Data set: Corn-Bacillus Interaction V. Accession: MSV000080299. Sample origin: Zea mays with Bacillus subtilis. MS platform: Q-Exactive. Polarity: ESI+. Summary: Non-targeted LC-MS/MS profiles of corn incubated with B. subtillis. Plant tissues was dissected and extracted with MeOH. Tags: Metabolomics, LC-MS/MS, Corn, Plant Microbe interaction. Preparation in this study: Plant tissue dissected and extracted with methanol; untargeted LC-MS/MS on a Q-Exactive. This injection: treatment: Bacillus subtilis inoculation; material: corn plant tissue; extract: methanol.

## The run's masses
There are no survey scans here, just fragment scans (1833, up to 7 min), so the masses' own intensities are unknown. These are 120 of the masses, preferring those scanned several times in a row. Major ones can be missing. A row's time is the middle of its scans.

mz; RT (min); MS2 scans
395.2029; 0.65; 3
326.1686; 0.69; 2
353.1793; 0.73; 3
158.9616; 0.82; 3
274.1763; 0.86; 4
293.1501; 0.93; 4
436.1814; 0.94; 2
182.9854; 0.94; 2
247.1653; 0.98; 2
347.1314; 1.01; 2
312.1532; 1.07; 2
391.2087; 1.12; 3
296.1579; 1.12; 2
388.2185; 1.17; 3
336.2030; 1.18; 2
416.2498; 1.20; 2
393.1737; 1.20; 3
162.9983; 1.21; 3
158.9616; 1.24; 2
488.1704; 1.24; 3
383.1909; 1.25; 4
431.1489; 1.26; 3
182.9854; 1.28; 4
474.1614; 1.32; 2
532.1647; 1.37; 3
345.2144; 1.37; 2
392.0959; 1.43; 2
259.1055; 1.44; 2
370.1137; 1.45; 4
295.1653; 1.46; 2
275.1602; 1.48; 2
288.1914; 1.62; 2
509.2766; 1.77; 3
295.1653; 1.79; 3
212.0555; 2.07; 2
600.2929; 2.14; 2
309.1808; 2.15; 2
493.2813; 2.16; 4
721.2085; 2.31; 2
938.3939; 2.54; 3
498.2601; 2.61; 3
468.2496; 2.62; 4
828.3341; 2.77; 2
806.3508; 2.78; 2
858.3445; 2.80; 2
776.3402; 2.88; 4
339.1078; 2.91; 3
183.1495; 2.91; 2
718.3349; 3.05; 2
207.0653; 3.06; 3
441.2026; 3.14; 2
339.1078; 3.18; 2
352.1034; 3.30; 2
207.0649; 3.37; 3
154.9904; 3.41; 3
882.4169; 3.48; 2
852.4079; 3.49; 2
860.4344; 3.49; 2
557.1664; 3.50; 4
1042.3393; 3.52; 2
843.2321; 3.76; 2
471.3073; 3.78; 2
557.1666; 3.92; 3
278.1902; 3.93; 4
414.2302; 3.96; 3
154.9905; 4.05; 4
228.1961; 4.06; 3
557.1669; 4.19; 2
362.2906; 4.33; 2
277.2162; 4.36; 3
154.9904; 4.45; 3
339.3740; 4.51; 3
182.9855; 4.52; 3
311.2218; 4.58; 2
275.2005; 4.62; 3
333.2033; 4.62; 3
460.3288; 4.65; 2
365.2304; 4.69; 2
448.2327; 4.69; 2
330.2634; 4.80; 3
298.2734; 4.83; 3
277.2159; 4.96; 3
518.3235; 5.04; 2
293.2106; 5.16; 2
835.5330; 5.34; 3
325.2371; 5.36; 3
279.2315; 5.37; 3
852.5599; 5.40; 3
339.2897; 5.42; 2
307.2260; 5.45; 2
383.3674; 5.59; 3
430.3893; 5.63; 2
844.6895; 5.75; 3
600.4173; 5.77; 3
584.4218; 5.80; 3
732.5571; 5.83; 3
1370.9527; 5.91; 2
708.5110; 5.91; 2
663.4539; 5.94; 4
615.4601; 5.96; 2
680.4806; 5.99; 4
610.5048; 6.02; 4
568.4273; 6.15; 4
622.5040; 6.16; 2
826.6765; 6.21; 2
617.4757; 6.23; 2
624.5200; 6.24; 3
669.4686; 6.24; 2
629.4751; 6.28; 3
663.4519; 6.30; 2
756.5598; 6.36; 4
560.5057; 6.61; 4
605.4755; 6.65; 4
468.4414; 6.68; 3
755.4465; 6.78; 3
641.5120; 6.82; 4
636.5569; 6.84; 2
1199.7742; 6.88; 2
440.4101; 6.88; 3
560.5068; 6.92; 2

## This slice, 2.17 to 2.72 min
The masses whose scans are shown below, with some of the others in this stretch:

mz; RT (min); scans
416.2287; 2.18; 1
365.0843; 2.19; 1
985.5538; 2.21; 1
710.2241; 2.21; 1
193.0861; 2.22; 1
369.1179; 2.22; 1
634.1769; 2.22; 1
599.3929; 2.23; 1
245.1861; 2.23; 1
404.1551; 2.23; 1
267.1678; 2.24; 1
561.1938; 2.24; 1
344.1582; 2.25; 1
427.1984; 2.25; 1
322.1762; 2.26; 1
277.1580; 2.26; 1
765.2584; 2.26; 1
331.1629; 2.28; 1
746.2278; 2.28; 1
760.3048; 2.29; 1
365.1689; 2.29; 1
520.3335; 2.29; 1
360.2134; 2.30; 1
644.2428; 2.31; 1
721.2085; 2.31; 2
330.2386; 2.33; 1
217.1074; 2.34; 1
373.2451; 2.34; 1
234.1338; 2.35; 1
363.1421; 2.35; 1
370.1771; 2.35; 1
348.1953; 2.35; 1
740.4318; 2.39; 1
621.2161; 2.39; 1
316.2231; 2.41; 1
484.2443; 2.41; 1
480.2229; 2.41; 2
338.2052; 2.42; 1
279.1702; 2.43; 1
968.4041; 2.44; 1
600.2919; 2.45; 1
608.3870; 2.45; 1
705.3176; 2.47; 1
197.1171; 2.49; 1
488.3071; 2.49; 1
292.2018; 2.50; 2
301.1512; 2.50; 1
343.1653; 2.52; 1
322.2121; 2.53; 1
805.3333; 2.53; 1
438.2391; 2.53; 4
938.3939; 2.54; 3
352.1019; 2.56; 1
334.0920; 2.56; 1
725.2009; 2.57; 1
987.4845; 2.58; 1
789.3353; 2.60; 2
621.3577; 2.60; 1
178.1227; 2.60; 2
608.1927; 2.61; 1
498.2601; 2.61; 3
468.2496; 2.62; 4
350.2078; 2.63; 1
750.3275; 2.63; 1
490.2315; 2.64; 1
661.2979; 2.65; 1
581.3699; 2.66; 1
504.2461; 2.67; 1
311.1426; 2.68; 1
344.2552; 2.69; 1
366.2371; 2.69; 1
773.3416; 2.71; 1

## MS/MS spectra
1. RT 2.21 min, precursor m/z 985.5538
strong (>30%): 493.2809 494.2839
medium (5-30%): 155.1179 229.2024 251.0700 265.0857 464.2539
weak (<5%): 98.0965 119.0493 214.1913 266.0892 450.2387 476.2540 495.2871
Tentative composition C56H73N8O8+.
Fragment ions:
98.0965 C6H12N+
155.1179 C8H15N2O+
229.2024 C11H25N4O+
251.0700 C16H11O3+

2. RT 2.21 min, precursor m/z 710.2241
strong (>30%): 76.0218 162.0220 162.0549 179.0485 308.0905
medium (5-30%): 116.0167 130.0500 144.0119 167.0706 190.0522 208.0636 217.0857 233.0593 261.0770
Small ions: 130.0500 C5H8NO3+. Tentative formulas, best first: C34H41NNaO12S+ 0.10.

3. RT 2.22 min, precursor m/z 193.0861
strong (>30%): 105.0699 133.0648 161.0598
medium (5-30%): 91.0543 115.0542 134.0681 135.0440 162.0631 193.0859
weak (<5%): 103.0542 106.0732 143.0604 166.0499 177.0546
The ion is C11H13O3+. Class: Phenols. May be an in-source fragment.
Fragment ions:
91.0543 C7H7+
105.0699 C8H9+ loss of C3H4O3
115.0542 C9H7+ loss of C2H6O3
133.0648 C9H9O+ loss of C2H4O2
135.0440 C8H7O2+ loss of C3H6O
161.0598 C10H9O2+ loss of CH4O
193.0859 precursor

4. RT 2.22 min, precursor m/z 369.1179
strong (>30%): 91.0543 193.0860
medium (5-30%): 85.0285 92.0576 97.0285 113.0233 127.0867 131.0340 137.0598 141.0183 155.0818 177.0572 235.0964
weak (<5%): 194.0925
The ion is C17H21O9+. Class: Organooxygen compounds.
Fragment ions:
85.0285 C4H5O2+
91.0543 C7H7+
97.0285 C5H5O2+
113.0233 C5H5O3+
131.0340 C5H7O4+
137.0598 C8H9O2+
141.0183 C6H5O4+
193.0860 C11H13O3+
235.0964 C13H15O4+

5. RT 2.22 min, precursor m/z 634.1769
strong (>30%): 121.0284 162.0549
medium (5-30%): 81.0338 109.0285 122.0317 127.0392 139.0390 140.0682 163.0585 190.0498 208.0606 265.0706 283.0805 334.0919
Tentative composition C29H32NO15+. A better scan would help confirm this.
Fragment ions:
81.0338 C5H5O+
109.0285 C6H5O2+
121.0284 C7H5O2+
127.0392 C6H7O3+
139.0390 C7H7O3+
162.0549 C9H8NO2+
190.0498 C10H8NO3+
208.0606 C10H10NO4+
265.0706 C13H13O6+
283.0805 C13H15O7+
334.0919 C16H16NO7+

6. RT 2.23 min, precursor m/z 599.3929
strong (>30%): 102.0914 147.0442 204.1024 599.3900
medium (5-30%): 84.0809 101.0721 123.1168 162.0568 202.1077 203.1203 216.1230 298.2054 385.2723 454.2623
Small ions: 123.1168 C9H15+, 84.0809 C5H10N+. Often a marker: 84.0809 (lysine or pipecolate immonium); isomers are possible.

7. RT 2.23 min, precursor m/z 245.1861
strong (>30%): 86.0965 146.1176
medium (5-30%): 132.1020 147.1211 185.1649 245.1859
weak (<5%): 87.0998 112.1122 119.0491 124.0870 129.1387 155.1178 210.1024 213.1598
Ion C12H25N2O3+, likely [M+H]+ of C12H24N2O3; structure open. Class: Carboxylic acids and derivatives.
Fragment ions:
86.0965 C5H12N+
132.1020 C6H14NO2+
146.1176 C7H16NO2+ loss of C5H9NO
185.1649 C10H21N2O+ loss of C2H4O2
245.1859 precursor

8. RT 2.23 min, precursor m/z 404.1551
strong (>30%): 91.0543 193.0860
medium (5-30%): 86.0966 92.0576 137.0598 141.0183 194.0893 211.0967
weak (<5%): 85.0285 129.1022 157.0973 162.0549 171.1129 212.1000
Ion C17H26NO10+, likely [M+NH4]+ of C17H22O10; structure open. Class: Organooxygen compounds.
Fragment ions:
91.0543 C7H7+
137.0598 C8H9O2+
141.0183 C6H5O4+
193.0860 C11H13O3+
211.0967 C11H15O4+

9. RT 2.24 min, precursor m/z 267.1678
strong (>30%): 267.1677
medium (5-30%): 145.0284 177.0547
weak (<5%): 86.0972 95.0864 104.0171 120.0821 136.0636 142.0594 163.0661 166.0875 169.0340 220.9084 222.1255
Appears at about the same time as scan 7, and the two masses fit one molecule, C12H24N2O3, as [M+H]+ there and [M+Na]+ here. So this ion is probably C12H24N2NaO3+.

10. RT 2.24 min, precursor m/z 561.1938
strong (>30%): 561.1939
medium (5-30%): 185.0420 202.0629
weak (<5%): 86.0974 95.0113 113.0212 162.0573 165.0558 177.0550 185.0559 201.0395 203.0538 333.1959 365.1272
Small ions: 86.0974 C5H12N+. Often a marker: 86.0974 (leucine or isoleucine immonium); isomers are possible.

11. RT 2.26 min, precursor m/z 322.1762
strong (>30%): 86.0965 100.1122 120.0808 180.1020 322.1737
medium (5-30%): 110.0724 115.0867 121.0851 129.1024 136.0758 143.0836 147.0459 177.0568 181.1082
Small ions: 120.0808 C8H10N+, 115.0867 C5H11N2O+, 100.1122 C6H14N+, 86.0965 C5H12N+. Often a marker: 120.0808 (phenylalanine immonium), 86.0965 (leucine or isoleucine immonium); isomers are possible. Tentative formulas, best first: C16H24N3O4+ 0.37.

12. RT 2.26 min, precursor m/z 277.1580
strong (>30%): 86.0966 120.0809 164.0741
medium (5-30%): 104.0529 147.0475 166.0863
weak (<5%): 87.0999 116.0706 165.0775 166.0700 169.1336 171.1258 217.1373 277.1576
Ion C12H25N2O3S+, likely [M+H]+ of C12H24N2O3S; structure open. Class: Carboxylic acids and derivatives.
Chance of each structure for C12H24N2O3S [M+H]+:
COC(=O)C(CCSC)NC(=O)C(N)CC(C)C (in silico): 12%
none of these: 88%
Fragment ions:
86.0966 C5H12N+
104.0529 C4H10NS+
120.0809 C8H10N+
147.0475 C6H11O2S+
164.0741 C6H14NO2S+
166.0863 C9H12NO2+
169.1336 C9H17N2O+
277.1576 precursor

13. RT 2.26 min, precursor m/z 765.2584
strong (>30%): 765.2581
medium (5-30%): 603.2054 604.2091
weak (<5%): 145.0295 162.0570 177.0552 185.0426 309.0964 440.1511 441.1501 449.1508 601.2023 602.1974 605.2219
Level 3: C34H46O18 | [M+Na]+ | Eleutheroside E or isomer | COc1cc(C2OCC3C(c4cc(OC)c(OC5OC(CO)C(O)C(O)C5O)c(OC)c4)OCC23)cc(OC)c1OC1OC(CO)C(O)C(O)C1O. Belongs to Lignans, neolignans and related compounds / Lignan glycosides.
Fragment ions:
185.0426 C6H10NaO5+
441.1501 C22H26NaO8+
602.1974 C28H35NaO13+•
603.2054 C28H36NaO13+
765.2581 precursor

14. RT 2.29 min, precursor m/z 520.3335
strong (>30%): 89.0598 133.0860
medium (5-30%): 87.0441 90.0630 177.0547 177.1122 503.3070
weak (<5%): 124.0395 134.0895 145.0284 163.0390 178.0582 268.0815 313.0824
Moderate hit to undecaethylene glycol, OCCOCCOCCOCCOCCOCCOCCOCCOCCOCCOCCO; C22H46O12 as [M+NH4]+. The formula is firmer than the structure. Belongs to Organic oxygen compounds > Organooxygen compounds.
Fragment ions:
87.0441 C4H7O2+
89.0598 C4H9O2+
133.0860 C6H13O3+
177.1122 C8H17O4+
503.3070 C22H47O12+ loss of NH3

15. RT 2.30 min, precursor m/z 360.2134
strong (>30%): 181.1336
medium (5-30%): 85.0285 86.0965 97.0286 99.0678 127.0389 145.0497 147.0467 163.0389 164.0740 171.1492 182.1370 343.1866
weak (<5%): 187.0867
Tentative composition C16H30N3O6+.
Fragment ions:
85.0285 C4H5O2+
86.0965 C5H12N+
97.0286 C5H5O2+
127.0389 C6H7O3+
145.0497 C6H9O4+
163.0389 C9H7O3+
171.1492 C9H19N2O+
181.1336 C10H17N2O+
187.0867 C11H11N2O+
343.1866 C16H27N2O6+ loss of NH3

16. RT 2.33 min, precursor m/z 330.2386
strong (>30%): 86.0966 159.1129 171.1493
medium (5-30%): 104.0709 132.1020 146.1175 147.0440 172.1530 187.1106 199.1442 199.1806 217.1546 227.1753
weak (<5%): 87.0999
Ion C16H32N3O4+, likely [M+H]+ of C16H31N3O4; structure open.
Fragment ions:
86.0966 C5H12N+
104.0709 C4H10NO2+
132.1020 C6H14NO2+
146.1175 C7H16NO2+
147.0440 C9H7O2+
159.1129 C7H15N2O2+
171.1493 C9H19N2O+
187.1106 C13H15O+
199.1442 C10H19N2O2+
199.1806 C11H23N2O+
217.1546 C10H21N2O3+
227.1753 C12H23N2O2+

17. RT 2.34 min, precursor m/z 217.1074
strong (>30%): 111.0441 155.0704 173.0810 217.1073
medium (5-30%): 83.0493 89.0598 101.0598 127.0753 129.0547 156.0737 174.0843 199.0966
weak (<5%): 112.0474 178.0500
The ion is C10H17O5+.
Fragment ions:
83.0493 C5H7O+
89.0598 C4H9O2+
101.0598 C5H9O2+
111.0441 C6H7O2+
127.0753 C7H11O2+ loss of C3H6O3
129.0547 C6H9O3+ loss of C4H8O2
155.0704 C8H11O3+ loss of C2H6O2
173.0810 C8H13O4+ loss of C2H4O
199.0966 C10H15O4+ loss of H2O
217.1073 precursor

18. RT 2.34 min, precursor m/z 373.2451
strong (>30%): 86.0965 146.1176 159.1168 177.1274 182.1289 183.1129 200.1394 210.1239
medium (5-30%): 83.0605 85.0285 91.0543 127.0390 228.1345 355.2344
Ion C17H33N4O5+, likely [M+H]+ of C17H32N4O5; structure open. Class: Polypeptides.
Fragment ions:
83.0605 C4H7N2+
85.0285 C4H5O2+
86.0965 C5H12N+
91.0543 C7H7+
127.0390 C6H7O3+
146.1176 C7H16NO2+
159.1168 C12H15+
177.1274 C12H17O+
182.1289 C9H16N3O+
183.1129 C9H15N2O2+
200.1394 C9H18N3O2+
210.1239 C10H16N3O2+
228.1345 C10H18N3O3+
355.2344 C17H31N4O4+ loss of H2O

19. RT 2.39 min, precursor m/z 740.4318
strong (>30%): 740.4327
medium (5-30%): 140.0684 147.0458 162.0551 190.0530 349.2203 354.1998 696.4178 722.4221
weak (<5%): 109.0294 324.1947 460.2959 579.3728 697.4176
Best formula C39H55F2N7O5 as [M+H]+; not identified further.
Fragment ions:
147.0458 C6H8FO3+
162.0551 C9H8NO2+
696.4178 C38H54F2N6O4+•
722.4221 C39H54F2N7O4+ loss of H2O
740.4327 precursor

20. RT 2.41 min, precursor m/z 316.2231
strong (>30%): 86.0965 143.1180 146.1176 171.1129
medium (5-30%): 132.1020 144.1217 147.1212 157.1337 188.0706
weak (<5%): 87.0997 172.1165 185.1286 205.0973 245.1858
Ion C15H30N3O4+, likely [M+H]+ of C15H29N3O4; structure open.
Fragment ions:
86.0965 C5H12N+
132.1020 C6H14NO2+
143.1180 C7H15N2O+
146.1176 C7H16NO2+
157.1337 C8H17N2O+
171.1129 C8H15N2O2+

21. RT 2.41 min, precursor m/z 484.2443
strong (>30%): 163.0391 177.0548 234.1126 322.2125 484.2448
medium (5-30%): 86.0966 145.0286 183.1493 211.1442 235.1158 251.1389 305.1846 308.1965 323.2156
The ion is C26H34N3O6+.
Fragment ions:
86.0966 C5H12N+
145.0286 C9H5O2+
163.0391 C9H7O3+
177.0548 C10H9O3+
183.1493 C10H19N2O+
211.1442 C11H19N2O2+
234.1126 C13H16NO3+
251.1389 C13H19N2O3+
305.1846 C17H25N2O3+
308.1965 C16H26N3O3+
322.2125 C17H28N3O3+
484.2448 precursor

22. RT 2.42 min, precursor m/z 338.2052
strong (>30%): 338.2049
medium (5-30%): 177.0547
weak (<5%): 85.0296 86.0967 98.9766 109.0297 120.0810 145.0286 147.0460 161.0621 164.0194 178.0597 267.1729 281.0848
Comes out with scan 20, and the two masses fit one molecule, C15H29N3O4, as [M+H]+ there and [M+Na]+ here. The ion is then C15H29N3NaO4+.
Fragment ions:
86.0967 C5H12N+
120.0810 C8H10N+
145.0286 C9H5O2+
177.0547 C10H9O3+
338.2049 precursor

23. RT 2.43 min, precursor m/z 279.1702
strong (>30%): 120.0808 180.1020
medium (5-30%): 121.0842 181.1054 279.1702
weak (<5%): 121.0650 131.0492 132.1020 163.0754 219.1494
Ion C15H23N2O3+, likely [M+H]+ of C15H22N2O3; structure open. Class: Carboxylic acids and derivatives.
Chance of each structure for C15H22N2O3 [M+H]+:
COC(=O)C(Cc1ccccc1)NC(=O)C(N)C(C)C: 19%
none of these: 81%
Fragment ions:
120.0808 C8H10N+
180.1020 C10H14NO2+ loss of C5H9NO
279.1702 precursor

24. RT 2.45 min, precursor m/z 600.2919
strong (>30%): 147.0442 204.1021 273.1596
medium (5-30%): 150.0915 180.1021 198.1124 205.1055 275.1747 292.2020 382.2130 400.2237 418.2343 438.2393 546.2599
Ion C31H42N3O9+, likely [M+H]+ of C31H41N3O9; structure open.
Chance of each structure for C31H41N3O9 [M+H]+:
O=C(C=Cc1ccc(O)cc1)NCCCN(CCCCNCC(=O)C(O)C(O)C(O)CO)C(=O)C=Cc1ccc(O)cc1 (in silico): 14%
none of these: 86%
Fragment ions:
147.0442 C9H7O2+
150.0915 C9H12NO+
180.1021 C10H14NO2+
198.1124 C10H16NO3+
204.1021 C12H14NO2+
273.1596 C16H21N2O2+
275.1747 C16H23N2O2+
292.2020 C16H26N3O2+
382.2130 C22H28N3O3+
400.2237 C22H30N3O4+
418.2343 C22H32N3O5+
438.2393 C25H32N3O4+
546.2599 C31H36N3O6+ loss of 3 H2O

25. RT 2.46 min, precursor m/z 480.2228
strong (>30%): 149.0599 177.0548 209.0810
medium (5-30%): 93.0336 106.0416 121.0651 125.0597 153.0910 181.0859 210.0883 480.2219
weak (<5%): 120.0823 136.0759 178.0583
Ion C24H34NO9+, likely [M+NH4]+ of C24H30O9; structure open.
Fragment ions:
93.0336 C6H5O+
121.0651 C8H9O+
125.0597 C7H9O2+
149.0599 C9H9O2+
153.0910 C9H13O2+
177.0548 C10H9O3+
181.0859 C10H13O3+
209.0810 C11H13O4+
210.0883 C11H14O4+•
480.2219 precursor

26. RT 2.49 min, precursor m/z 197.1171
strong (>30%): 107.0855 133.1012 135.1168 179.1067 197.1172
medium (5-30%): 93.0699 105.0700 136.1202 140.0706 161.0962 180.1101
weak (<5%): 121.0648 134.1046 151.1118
Loliolide, C11H16O3, [M+H]+, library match (level 2). SMILES CC1(C)CC(O)CC2(C)OC(=O)C=C12. Belongs to Organoheterocyclic compounds > Benzofurans.
Fragment ions:
93.0699 C7H9+
105.0700 C8H9+ loss of C3H8O3
107.0855 C8H11+ loss of C3H6O3
121.0648 C8H9O+ loss of C3H8O2
133.1012 C10H13+ loss of CH2O2 + H2O
135.1168 C10H15+ loss of CH2O3
151.1118 C10H15O+ loss of CH2O2
161.0962 C11H13O+ loss of 2 H2O
179.1067 C11H15O2+ loss of H2O
197.1172 precursor

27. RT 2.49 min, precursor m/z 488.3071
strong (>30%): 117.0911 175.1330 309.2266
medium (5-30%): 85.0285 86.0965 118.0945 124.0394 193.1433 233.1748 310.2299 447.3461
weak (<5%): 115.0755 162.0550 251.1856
Ion C21H46NO11+, likely [M+NH4]+ of C21H42O11; structure open.
Chance of each structure for C21H42O11 [M+NH4]+:
CC(O)COC(C)COC(C)COC(C)COC(C)COC1OC(CO)C(O)C(O)C1O (in silico): 7%
CC(CO)OCC(C)OCC(C)OCC(C)OCC(C)OC1OC(CO)C(O)C(O)C1O (in silico): 6%
none of these: 87%
Fragment ions:
85.0285 C4H5O2+
115.0755 C6H11O2+
117.0911 C6H13O2+
162.0550 C9H8NO2+
175.1330 C9H19O3+
193.1433 C9H21O4+
233.1748 C12H25O4+
251.1856 C12H27O5+
309.2266 C15H33O6+

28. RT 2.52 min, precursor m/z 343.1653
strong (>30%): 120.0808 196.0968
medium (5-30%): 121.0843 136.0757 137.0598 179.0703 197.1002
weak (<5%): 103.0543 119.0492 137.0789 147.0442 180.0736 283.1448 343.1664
Ion C19H23N2O4+, likely [M+H]+ of C19H22N2O4; structure open. Class: Carboxylic acids and derivatives.
Chance of each structure for C19H22N2O4 [M+H]+:
COC(=O)C(Cc1ccc(O)cc1)NC(=O)C(N)Cc1ccccc1 (in silico): 19%
none of these: 81%
Fragment ions:
120.0808 C8H10N+
136.0757 C8H10NO+
137.0598 C8H9O2+
147.0442 C9H7O2+
179.0703 C10H11O3+
196.0968 C10H14NO3+
343.1664 precursor

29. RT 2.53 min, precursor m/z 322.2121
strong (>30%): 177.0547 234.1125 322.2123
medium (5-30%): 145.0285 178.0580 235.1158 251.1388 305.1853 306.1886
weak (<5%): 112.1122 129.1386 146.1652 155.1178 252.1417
The ion is C17H28N3O3+. Class: Phenols.
Fragment ions:
129.1386 C7H17N2+
145.0285 C9H5O2+
177.0547 C10H9O3+
234.1125 C13H16NO3+ loss of C4H12N2
251.1388 C13H19N2O3+ loss of C4H9N
305.1853 C17H25N2O3+ loss of NH3
322.2123 precursor

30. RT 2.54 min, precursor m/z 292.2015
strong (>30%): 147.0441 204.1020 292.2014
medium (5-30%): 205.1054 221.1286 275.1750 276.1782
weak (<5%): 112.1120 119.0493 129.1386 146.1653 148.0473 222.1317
The ion is C16H26N3O2+.
Fragment ions:
147.0441 C9H7O2+
204.1020 C12H14NO2+ loss of C4H12N2
221.1286 C12H17N2O2+ loss of C4H9N
275.1750 C16H23N2O2+ loss of NH3
292.2014 precursor

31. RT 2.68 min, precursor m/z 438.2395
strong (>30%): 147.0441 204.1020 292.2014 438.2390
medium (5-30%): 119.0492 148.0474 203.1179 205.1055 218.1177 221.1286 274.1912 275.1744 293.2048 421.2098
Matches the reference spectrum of Dicoumaroyl Spermidine. Formula C25H31N3O4, ion [M+H]+, structure O=C(C=Cc1ccc(O)cc1)NCCCCNCCCNC(=O)C=Cc1ccc(O)cc1.
Fragment ions:
119.0492 C8H7O+ (*C=Cc1ccc(O)cc1)
147.0441 C9H7O2+ coumaroyl acylium
203.1179 C12H15N2O+
204.1020 C12H14NO2+ (*CCCNC(=O)C=Cc1ccc(O)cc1)
221.1286 C12H17N2O2+ (*NCCCNC(=O)C=Cc1ccc(O)cc1)
274.1912 C16H24N3O+
275.1744 C16H23N2O2+
292.2014 C16H26N3O2+
421.2098 C25H29N2O4+ loss of NH3
438.2390 precursor

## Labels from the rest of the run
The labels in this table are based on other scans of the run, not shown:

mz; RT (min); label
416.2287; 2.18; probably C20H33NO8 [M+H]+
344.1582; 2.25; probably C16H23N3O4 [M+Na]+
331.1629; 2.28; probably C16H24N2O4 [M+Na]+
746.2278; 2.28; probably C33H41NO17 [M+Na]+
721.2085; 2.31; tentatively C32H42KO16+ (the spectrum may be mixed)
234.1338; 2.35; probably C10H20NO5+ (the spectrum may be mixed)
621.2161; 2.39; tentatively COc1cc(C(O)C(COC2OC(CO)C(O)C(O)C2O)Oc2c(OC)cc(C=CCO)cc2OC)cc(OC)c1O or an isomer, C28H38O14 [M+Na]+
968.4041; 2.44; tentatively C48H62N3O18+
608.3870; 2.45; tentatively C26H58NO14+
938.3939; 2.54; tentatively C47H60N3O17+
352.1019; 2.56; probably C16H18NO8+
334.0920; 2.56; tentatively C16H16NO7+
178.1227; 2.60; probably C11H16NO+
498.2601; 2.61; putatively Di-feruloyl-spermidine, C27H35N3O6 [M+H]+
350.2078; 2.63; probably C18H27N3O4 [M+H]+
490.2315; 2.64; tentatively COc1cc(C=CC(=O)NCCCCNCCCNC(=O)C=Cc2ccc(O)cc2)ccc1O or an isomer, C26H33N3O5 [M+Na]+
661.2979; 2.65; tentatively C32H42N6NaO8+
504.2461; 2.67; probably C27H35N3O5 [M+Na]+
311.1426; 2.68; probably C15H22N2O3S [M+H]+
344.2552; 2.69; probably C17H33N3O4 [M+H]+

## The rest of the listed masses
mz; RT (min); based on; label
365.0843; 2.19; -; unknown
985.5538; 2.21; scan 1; tentatively C56H73N8O8+
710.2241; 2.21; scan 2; unknown
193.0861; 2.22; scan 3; C11H13O3+
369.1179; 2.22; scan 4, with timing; probably [M+H-H2O]+ of the molecule that gives 404.1551 (C17H22O10)
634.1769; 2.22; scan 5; tentatively C29H32NO15+
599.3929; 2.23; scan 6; unknown
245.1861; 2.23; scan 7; probably C12H24N2O3 [M+H]+
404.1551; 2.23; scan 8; probably C17H22O10 [M+NH4]+
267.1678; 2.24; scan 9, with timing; probably [M+Na]+ of the molecule that gives 245.1861 (C12H24N2O3)
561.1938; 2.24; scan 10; unknown
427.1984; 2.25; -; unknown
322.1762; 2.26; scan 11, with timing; probably [M+H]+ of the molecule that gives 344.1582 (C16H23N3O4)
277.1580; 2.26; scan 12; probably C12H24N2O3S [M+H]+
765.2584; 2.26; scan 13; tentatively Eleutheroside E or an isomer, C34H46O18 [M+Na]+
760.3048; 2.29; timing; probably [M+NH4]+ of the molecule that gives 765.2584 (tentatively Eleutheroside E or an isomer)
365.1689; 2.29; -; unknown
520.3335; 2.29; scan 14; tentatively undecaethylene glycol or an isomer, C22H46O12 [M+NH4]+, usually a lab contaminant
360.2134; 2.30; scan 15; tentatively C16H30N3O6+
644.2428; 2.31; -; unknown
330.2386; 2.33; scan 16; probably C16H31N3O4 [M+H]+
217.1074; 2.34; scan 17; C10H17O5+
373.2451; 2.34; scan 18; probably C17H32N4O5 [M+H]+
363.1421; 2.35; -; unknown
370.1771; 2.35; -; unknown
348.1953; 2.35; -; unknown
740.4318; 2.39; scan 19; probably C39H55F2N7O5 [M+H]+
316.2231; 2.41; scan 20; probably C15H29N3O4 [M+H]+
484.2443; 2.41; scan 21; C26H34N3O6+
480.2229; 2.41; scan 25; probably C24H30O9 [M+NH4]+
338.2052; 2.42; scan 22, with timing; probably [M+Na]+ of the molecule that gives 316.2231 (C15H29N3O4)
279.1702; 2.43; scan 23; probably C15H22N2O3 [M+H]+
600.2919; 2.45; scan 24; probably C31H41N3O9 [M+H]+
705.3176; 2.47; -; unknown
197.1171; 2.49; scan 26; putatively Loliolide, C11H16O3 [M+H]+
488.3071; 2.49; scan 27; probably C21H42O11 [M+NH4]+
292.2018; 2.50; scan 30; C16H26N3O2+
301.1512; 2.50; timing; probably [M+Na]+ of the molecule that gives 279.1702 (C15H22N2O3)
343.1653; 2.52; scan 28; probably C19H22N2O4 [M+H]+
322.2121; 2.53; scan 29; C17H28N3O3+
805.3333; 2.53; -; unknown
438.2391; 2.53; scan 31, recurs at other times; putatively Dicoumaroyl Spermidine, C25H31N3O4 [M+H]+ (perhaps background, or a peak's tail)
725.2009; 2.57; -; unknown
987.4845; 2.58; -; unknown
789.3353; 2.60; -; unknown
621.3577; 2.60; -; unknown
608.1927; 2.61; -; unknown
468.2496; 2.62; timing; probably [M+H]+ of the molecule that gives 490.2315 (C26H33N3O5)
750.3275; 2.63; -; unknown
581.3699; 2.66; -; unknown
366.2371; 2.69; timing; probably [M+Na]+ of the molecule that gives 344.2552 (C17H33N3O4)
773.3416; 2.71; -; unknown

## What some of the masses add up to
- At 2.23 min, 2 masses probably come from one molecule, C12H24N2O3: 245.1861 [M+H]+ and 267.1678 [M+Na]+.
- At 2.23 min, 2 masses probably come from one molecule, C17H22O10: 404.1551 [M+NH4]+ and 369.1179 [M+H-H2O]+.
- At 2.25 min, 2 masses probably come from one molecule, C16H23N3O4: 344.1582 [M+Na]+ and 322.1762 [M+H]+.
- At 2.26 min, 2 masses probably come from one molecule, tentatively Eleutheroside E or an isomer (C34H46O18): 765.2584 [M+Na]+ and 760.3048 [M+NH4]+.
- At 2.41 min, 2 masses probably come from one molecule, C15H29N3O4: 316.2231 [M+H]+ and 338.2052 [M+Na]+.
- At 2.43 min, 2 masses probably come from one molecule, C15H22N2O3: 279.1702 [M+H]+ and 301.1512 [M+Na]+.
- At 2.64 min, 2 masses probably come from one molecule, tentatively COc1cc(C=CC(=O)NCCCCNCCCNC(=O)C=Cc2ccc(O)cc2)ccc1O or an isomer (C26H33N3O5): 490.2315 [M+Na]+ and 468.2496 [M+H]+.
- At 2.69 min, 2 masses probably come from one molecule, C17H33N3O4: 344.2552 [M+H]+ and 366.2371 [M+Na]+.